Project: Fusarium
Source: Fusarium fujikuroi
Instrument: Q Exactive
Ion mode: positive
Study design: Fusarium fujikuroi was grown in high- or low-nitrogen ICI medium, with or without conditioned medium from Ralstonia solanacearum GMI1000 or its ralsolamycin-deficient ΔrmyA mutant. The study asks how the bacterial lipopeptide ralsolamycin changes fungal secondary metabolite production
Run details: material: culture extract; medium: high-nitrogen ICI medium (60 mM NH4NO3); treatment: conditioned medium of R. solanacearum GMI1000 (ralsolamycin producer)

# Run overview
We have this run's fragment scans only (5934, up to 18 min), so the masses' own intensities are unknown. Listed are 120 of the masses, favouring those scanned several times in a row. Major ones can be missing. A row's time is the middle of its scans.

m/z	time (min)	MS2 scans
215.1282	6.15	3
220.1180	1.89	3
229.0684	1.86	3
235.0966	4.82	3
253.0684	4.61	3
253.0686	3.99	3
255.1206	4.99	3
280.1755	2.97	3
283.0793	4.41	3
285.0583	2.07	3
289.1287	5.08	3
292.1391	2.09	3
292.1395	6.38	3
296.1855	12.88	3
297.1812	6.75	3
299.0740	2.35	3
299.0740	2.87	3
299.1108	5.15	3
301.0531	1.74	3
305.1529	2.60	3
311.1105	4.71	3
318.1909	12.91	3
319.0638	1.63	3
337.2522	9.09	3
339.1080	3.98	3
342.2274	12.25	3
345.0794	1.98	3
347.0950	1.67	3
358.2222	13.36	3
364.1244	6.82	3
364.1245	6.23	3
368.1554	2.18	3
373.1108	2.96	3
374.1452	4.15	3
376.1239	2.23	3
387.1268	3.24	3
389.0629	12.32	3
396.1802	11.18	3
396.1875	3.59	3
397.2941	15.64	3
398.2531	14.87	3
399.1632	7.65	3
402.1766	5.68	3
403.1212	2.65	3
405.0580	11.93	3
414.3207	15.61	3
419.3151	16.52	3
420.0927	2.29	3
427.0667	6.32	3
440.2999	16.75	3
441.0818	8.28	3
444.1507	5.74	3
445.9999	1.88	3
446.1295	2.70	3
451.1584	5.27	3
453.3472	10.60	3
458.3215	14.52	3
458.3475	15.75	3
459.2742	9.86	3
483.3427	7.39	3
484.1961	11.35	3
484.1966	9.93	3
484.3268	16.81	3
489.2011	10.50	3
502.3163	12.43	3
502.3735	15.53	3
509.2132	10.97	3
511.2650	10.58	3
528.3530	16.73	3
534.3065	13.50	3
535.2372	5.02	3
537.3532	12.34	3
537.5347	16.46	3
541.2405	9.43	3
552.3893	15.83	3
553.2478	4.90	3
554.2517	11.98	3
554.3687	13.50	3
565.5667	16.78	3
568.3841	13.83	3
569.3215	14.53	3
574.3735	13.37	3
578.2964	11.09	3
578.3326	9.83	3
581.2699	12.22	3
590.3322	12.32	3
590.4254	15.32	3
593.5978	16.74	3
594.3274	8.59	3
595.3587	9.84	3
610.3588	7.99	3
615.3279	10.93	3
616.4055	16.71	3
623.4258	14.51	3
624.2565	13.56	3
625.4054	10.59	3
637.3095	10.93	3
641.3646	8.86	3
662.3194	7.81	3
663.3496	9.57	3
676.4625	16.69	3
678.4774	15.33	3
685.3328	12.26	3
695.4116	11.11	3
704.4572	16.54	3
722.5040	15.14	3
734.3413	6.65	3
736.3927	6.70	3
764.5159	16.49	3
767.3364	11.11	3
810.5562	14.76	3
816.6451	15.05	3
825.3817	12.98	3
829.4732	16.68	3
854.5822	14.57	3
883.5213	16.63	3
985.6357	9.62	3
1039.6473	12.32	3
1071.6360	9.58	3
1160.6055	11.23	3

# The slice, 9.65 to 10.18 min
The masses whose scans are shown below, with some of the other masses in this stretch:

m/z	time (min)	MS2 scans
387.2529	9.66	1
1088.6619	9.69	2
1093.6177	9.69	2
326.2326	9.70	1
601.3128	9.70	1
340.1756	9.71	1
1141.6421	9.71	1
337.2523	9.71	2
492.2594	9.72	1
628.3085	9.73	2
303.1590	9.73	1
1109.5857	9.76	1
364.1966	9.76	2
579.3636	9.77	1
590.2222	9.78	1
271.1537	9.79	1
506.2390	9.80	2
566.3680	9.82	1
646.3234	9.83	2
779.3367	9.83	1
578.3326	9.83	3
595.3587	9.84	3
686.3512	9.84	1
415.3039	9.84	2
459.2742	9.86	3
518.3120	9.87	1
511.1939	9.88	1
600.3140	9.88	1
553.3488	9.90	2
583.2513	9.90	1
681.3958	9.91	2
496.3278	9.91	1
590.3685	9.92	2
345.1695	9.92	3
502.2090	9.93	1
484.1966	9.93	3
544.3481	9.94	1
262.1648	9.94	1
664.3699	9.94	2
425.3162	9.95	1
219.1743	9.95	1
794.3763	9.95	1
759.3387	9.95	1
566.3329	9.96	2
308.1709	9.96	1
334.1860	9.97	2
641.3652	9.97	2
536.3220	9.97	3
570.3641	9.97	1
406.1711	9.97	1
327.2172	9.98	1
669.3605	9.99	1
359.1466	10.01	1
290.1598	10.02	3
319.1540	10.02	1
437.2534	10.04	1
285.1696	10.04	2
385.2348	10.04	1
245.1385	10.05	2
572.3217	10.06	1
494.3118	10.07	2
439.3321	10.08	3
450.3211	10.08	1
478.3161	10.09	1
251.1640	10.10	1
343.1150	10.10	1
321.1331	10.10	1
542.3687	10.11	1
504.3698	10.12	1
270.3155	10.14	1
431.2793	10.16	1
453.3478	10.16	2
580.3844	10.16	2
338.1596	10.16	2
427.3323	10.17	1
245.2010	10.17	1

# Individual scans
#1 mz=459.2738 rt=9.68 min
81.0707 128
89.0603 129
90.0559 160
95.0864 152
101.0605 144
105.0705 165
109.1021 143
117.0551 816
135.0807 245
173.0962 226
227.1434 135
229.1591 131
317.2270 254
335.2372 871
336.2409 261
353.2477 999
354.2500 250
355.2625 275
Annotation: Fragments: 353.2477 C24H33O2+, 335.2372 C24H31O+, 117.0551 C5H9O3+. Tentative composition C27H39O6+.

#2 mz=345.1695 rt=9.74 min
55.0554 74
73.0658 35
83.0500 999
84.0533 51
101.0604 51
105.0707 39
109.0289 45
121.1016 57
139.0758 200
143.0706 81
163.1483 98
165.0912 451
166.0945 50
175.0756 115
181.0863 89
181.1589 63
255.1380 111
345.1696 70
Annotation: Fragments: 255.1380 C17H19O2+, 175.0756 C11H11O2+, 165.0912 C10H13O2+, 163.1483 C12H19+, 139.0758 C8H11O2+, 83.0500 C5H7O+. Composition C20H25O5+; not identified further.

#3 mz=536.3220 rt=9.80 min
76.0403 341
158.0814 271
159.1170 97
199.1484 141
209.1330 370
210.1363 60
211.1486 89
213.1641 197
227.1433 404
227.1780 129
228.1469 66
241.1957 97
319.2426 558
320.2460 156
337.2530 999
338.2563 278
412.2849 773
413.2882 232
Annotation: Peaks explained: 412.2849 C26H38NO3+, 337.2530 C24H33O+. Level 4: C29H45NO8 | [M+H]+.

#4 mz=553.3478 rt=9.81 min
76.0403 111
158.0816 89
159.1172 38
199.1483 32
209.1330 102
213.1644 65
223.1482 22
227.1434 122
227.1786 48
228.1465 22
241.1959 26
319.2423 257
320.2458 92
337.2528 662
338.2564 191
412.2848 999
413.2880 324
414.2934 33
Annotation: Peaks explained: 412.2848 C26H38NO3+, 227.1434 C16H19O+. Tentative composition C29H49N2O8+.

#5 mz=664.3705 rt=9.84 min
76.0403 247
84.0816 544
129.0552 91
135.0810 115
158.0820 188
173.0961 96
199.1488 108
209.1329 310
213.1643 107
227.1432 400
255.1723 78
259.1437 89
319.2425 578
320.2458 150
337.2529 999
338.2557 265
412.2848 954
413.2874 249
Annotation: Fragments with one fitting formula: 158.0820 C7H12NO3+, 135.0810 C9H11O+, 129.0552 C6H9O3+, 84.0816 C5H10N+. Possible markers: 84.0816 (lysine or pipecolate immonium).

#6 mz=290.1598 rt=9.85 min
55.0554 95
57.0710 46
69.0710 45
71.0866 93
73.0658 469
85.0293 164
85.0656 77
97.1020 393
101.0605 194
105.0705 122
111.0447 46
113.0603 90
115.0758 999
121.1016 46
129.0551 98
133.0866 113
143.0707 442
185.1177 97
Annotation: C13H24NO6+; most likely C13H20O6 as [M+NH4]+. No structure assigned.

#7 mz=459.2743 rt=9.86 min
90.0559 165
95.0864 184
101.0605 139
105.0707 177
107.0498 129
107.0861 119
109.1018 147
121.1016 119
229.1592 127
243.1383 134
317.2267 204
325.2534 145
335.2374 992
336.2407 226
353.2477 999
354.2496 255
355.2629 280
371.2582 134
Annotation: Fragment formulas: 355.2629 C24H35O2+, 353.2477 C24H33O2+, 335.2374 C24H31O+. Tentative composition C27H39O6+.

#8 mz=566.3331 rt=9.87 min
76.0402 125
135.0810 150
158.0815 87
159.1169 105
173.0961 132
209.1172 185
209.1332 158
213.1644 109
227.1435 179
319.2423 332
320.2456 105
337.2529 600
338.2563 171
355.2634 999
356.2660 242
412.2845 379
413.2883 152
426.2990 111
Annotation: Peaks explained: 412.2845 C26H38NO3+, 355.2634 C24H35O2+, 337.2529 C24H33O+, 209.1172 C12H17O3+. Tentatively CC(CCC(=O)NCC(=O)O)C1CCC2C3C(O)CC4CC(OC(=O)CCC(=O)O)CCC4(C)C3CC(O)C12C or a related isomer (C30H47NO9, [M+H]+). Likely class: Steroids and steroid derivatives.
Chance of each structure for C30H47NO9 [M+H]+: CC(CCC(=O)NCC(=O)O)C1CCC2C3C(O)CC4CC(OC(=O)CCC(=O)O)CCC4(C)C3CC(O)C12C: 0.35; other: 0.65

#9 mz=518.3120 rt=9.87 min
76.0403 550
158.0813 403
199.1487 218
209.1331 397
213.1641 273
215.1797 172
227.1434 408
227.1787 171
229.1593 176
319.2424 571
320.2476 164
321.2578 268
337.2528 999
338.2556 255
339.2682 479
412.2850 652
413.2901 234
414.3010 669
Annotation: Ranked ion formulas (unconfirmed): C29H44NO7+, score 0.36.

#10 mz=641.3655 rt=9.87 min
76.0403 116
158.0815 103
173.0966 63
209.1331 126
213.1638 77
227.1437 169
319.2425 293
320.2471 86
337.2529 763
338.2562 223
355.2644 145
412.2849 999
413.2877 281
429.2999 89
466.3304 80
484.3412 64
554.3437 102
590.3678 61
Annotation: Fragments with one fitting formula: 158.0815 C7H12NO3+, 76.0403 C2H6NO2+.

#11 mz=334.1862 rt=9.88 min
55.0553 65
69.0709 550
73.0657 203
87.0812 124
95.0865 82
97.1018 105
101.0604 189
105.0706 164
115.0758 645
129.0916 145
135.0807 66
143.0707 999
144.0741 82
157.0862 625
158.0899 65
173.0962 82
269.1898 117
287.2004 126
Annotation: C15H28NO7+; most likely C15H24O7 as [M+NH4]+. No structure assigned.

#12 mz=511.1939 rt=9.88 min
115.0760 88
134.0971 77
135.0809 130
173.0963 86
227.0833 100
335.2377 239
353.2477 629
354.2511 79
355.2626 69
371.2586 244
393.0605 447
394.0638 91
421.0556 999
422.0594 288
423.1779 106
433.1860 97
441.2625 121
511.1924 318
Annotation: Fragments with one fitting formula: 135.0809 C9H11O+, 134.0971 C9H12N+, 115.0760 C6H11O2+.

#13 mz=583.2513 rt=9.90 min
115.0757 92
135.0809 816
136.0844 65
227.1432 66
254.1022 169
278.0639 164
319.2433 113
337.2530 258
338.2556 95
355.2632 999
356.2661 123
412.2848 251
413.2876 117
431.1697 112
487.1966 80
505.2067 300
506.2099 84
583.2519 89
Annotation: Losses from the precursor: C6H6 to 505.2067. Assigned product ions: 337.2530 C24H33O+, 319.2433 C24H31+, 135.0809 C9H11O+, 115.0757 C6H11O2+. Tentative composition C30H40NaO10+.

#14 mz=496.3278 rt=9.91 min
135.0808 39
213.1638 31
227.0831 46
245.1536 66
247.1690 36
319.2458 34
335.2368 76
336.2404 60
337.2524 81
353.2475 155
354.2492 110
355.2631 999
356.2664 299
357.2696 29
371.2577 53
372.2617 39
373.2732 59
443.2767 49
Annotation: Tentatively CC(=O)C(=O)OC1CCC2(C)C(C1)CC(O)C1C2CC(O)C2(C)C(C(C)CCC(=O)O)CCC12 or a related isomer (C27H42O7, [M+NH4]+). Likely class: Steroids and steroid derivatives.
Chance of each structure for C27H42O7 [M+NH4]+: CC(=O)C(=O)OC1CCC2(C)C(C1)CC(O)C1C2CC(O)C2(C)C(C(C)CCC(=O)O)CCC12: 0.23; COC(=O)CCC(C)C1CCC2C3C(OC=O)CC4CC(O)CCC4(C)C3CC(OC=O)C12C: 0.03; other: 0.74

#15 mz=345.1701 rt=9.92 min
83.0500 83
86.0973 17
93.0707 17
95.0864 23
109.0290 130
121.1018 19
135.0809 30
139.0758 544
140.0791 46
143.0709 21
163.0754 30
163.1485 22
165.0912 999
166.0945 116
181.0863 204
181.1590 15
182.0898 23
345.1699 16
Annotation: Peaks explained: 181.0863 C10H13O3+, 165.0912 C10H13O2+, 139.0758 C8H11O2+. C20H25O5+; most likely C20H24O5 as [M+H]+. No structure assigned.

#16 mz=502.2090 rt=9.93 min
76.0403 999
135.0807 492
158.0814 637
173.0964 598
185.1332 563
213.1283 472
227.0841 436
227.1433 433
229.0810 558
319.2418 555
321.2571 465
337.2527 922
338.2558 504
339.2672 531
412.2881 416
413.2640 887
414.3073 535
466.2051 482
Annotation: C26H32NO9+; most likely C26H31NO9 as [M+H]+. No structure assigned. A better scan would help confirm this.

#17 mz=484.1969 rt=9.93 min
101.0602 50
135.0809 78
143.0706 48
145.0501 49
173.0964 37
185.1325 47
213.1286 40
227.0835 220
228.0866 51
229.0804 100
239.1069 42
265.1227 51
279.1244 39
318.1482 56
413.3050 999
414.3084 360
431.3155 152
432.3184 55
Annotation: Composition C26H30NO8+; not identified further. A better scan would help confirm this. Much of the strong signal is not assigned to this ion.

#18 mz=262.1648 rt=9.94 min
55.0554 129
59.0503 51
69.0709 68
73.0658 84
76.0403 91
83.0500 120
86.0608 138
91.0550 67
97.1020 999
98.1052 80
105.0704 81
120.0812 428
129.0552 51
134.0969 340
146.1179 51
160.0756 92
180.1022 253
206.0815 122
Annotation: Fragment formulas: 180.1022 C10H14NO2+, 97.1020 C7H13+. Composition C12H24NO5+; not identified further.

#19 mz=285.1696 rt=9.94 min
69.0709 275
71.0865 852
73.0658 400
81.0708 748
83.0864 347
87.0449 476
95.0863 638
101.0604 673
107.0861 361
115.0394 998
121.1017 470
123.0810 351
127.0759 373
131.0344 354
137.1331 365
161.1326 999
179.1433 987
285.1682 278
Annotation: C15H25O5+; most likely C15H24O5 as [M+H]+. No structure assigned.

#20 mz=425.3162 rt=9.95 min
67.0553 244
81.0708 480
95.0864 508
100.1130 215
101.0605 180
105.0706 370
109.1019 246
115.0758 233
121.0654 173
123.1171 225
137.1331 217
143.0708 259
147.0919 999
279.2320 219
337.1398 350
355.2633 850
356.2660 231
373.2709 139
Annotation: Fragments with one fitting formula: 147.0919 C9H11N2+, 109.1019 C8H13+, 105.0706 C8H9+, 95.0864 C7H11+, 81.0708 C6H9+. Ranked ion formulas (unconfirmed): C27H41N2O2+, score 0.52. Top candidate: [M+H]+ of C27H40N2O2.

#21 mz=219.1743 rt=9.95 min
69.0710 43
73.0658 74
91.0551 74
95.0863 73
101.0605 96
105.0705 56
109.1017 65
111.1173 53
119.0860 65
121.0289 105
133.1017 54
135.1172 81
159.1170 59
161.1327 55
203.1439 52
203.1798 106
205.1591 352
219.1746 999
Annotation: Composition C15H23O+; not identified further.
Chance of each structure for C15H24O2 [M+H-H2O]+: 2,6-di-tert-butyl-4-methoxyphenol, COc1cc(C(C)(C)C)c(O)c(C(C)(C)C)c1: 0.12; 3,5-Di-tert-butyl-4-hydroxybenzyl alcohol, CC(C)(C)c1cc(CO)cc(C(C)(C)C)c1O: 0.10; other: 0.78

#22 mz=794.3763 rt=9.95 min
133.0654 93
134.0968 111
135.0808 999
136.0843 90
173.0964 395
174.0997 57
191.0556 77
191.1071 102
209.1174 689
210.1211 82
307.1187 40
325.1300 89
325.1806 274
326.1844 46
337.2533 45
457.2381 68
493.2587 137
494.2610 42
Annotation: Fragments with one fitting formula: 135.0808 C9H11O+, 134.0968 C9H12N+.

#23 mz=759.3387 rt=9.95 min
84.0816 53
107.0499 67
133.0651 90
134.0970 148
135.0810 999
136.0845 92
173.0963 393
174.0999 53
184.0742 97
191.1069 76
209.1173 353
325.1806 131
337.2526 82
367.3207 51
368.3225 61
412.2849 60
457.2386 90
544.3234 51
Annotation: Fragments with one fitting formula: 135.0810 C9H11O+, 134.0970 C9H12N+, 107.0499 C7H7O+, 84.0816 C5H10N+.

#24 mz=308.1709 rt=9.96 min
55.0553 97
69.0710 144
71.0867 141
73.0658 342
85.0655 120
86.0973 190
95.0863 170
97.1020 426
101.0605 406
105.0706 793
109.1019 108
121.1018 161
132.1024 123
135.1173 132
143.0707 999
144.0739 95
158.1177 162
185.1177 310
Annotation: Fragments: 105.0706 C8H9+, 97.1020 C7H13+. C13H26NO7+; most likely C13H22O7 as [M+NH4]+. No structure assigned.

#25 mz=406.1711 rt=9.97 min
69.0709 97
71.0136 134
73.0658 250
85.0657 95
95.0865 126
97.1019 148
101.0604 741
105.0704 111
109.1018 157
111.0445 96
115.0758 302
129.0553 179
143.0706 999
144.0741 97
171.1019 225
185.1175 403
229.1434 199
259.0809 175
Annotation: Fragments with one fitting formula: 129.0553 C6H9O3+, 115.0758 C6H11O2+, 109.1018 C8H13+, 101.0604 C5H9O2+, 97.1019 C7H13+. Ranked ion formulas (unconfirmed): C17H28NO10+, score 0.89.

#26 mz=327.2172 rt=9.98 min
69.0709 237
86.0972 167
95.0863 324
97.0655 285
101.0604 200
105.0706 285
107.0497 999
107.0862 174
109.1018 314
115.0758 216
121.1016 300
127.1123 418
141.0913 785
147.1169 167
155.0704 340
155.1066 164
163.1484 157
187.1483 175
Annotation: Fragments with one fitting formula: 141.0913 C8H13O2+, 127.1123 C8H15O+, 109.1018 C8H13+, 107.0497 C7H7O+, 95.0863 C7H11+.

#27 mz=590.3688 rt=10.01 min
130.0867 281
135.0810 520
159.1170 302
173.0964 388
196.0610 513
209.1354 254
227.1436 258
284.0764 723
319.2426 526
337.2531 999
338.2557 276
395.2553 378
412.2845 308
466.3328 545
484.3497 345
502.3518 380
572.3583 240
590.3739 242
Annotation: Composition C33H52NO8+; not identified further. Likely class: Steroids and steroid derivatives.

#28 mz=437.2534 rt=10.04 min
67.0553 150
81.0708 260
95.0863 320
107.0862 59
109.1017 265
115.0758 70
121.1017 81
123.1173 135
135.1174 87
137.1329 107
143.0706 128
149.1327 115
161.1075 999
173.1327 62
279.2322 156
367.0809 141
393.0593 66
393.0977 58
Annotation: Fragments with one fitting formula: 161.1075 C10H13N2+, 123.1173 C9H15+, 109.1017 C8H13+, 95.0863 C7H11+, 81.0708 C6H9+.

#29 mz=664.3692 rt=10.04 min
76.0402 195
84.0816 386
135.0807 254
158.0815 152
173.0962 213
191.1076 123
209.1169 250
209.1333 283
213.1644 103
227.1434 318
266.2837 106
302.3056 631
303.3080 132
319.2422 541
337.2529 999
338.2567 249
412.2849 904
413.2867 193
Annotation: Fragments with one fitting formula: 158.0815 C7H12NO3+, 135.0807 C9H11O+, 84.0816 C5H10N+, 76.0402 C2H6NO2+. Possible markers: 84.0816 (lysine or pipecolate immonium).

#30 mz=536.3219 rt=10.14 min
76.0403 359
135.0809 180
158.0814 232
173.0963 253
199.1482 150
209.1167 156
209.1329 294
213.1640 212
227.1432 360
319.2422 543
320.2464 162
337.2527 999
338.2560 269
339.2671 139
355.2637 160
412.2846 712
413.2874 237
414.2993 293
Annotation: Fragments with one fitting formula: 135.0809 C9H11O+.

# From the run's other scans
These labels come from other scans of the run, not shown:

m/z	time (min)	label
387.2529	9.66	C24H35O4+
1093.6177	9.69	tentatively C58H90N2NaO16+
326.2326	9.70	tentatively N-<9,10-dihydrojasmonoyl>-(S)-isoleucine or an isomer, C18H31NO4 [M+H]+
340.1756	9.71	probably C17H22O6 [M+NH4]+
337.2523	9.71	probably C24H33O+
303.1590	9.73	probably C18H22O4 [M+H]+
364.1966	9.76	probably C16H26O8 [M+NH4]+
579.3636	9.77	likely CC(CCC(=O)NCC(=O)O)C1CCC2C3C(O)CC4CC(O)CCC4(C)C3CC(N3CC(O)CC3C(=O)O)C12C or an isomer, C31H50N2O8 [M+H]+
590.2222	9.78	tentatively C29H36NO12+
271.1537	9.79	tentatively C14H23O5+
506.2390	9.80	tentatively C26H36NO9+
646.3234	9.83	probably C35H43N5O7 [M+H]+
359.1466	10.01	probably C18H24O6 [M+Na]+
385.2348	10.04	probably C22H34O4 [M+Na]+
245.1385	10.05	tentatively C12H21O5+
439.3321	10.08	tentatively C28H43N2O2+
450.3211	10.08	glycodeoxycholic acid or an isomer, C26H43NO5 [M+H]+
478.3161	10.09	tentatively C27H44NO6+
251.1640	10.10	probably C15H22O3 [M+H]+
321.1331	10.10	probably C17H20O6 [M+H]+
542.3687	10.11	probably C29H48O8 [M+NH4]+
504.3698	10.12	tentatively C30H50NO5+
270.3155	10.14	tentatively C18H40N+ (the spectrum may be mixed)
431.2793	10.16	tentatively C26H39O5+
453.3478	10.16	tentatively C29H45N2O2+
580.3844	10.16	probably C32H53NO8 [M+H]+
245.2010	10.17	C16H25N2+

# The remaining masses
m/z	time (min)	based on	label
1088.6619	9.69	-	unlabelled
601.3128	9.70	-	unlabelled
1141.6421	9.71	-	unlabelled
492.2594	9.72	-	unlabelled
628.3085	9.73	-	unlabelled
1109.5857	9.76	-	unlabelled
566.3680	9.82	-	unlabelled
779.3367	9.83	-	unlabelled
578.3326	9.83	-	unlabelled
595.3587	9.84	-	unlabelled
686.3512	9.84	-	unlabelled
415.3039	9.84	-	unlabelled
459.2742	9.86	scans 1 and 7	tentatively C27H39O6+
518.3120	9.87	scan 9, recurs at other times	unlabelled (perhaps background, or a peak's tail)
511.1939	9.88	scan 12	unlabelled
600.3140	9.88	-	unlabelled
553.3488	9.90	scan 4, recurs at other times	tentatively C29H49N2O8+ (perhaps background, or a peak's tail)
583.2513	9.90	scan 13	tentatively C30H40NaO10+
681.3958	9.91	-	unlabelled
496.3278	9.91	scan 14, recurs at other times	tentatively CC(=O)C(=O)OC1CCC2(C)C(C1)CC(O)C1C2CC(O)C2(C)C(C(C)CCC(=O)O)CCC12 or an isomer, C27H42O7 [M+NH4]+ (perhaps background, or a peak's tail)
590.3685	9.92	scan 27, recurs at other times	C33H52NO8+ (perhaps background, or a peak's tail)
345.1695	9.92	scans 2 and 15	probably C20H24O5 [M+H]+
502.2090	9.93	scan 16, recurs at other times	probably C26H31NO9 [M+H]+ (perhaps background, or a peak's tail)
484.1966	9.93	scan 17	probably C26H30NO8+ (the spectrum may be mixed)
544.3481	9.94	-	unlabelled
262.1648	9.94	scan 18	C12H24NO5+
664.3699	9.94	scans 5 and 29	unlabelled
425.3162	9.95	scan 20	unlabelled
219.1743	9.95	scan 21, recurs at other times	C15H23O+ (perhaps background, or a peak's tail)
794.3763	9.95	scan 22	unlabelled
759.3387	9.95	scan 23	unlabelled
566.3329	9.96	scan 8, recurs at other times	tentatively CC(CCC(=O)NCC(=O)O)C1CCC2C3C(O)CC4CC(OC(=O)CCC(=O)O)CCC4(C)C3CC(O)C12C or an isomer, C30H47NO9 [M+H]+ (perhaps background, or a peak's tail)
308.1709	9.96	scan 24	probably C13H22O7 [M+NH4]+
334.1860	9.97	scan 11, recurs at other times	probably C15H24O7 [M+NH4]+ (perhaps background, or a peak's tail)
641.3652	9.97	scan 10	unlabelled
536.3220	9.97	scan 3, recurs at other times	probably C29H45NO8 [M+H]+ (perhaps background, or a peak's tail)
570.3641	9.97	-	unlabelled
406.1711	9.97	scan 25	unlabelled
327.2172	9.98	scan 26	unlabelled
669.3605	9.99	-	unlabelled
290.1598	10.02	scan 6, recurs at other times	probably C13H20O6 [M+NH4]+ (perhaps background, or a peak's tail)
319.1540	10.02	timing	probably [M+H-H2O]+ of the molecule that gives 359.1466 (C18H24O6)
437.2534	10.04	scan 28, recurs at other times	unlabelled (perhaps background, or a peak's tail)
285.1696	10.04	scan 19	probably C15H24O5 [M+H]+
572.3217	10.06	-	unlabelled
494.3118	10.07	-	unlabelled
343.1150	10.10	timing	probably [M+Na]+ of the molecule that gives 321.1331 (C17H20O6)
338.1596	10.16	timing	probably [M+NH4]+ of the molecule that gives 321.1331 (C17H20O6)
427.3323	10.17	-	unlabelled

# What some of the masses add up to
- At 10.01 min, 2 masses probably come from one molecule, C18H24O6: 359.1466 [M+Na]+ and 319.1540 [M+H-H2O]+.
- At 10.10 min, 3 masses probably come from one molecule, C17H20O6: 321.1331 [M+H]+, 343.1150 [M+Na]+ and 338.1596 [M+NH4]+.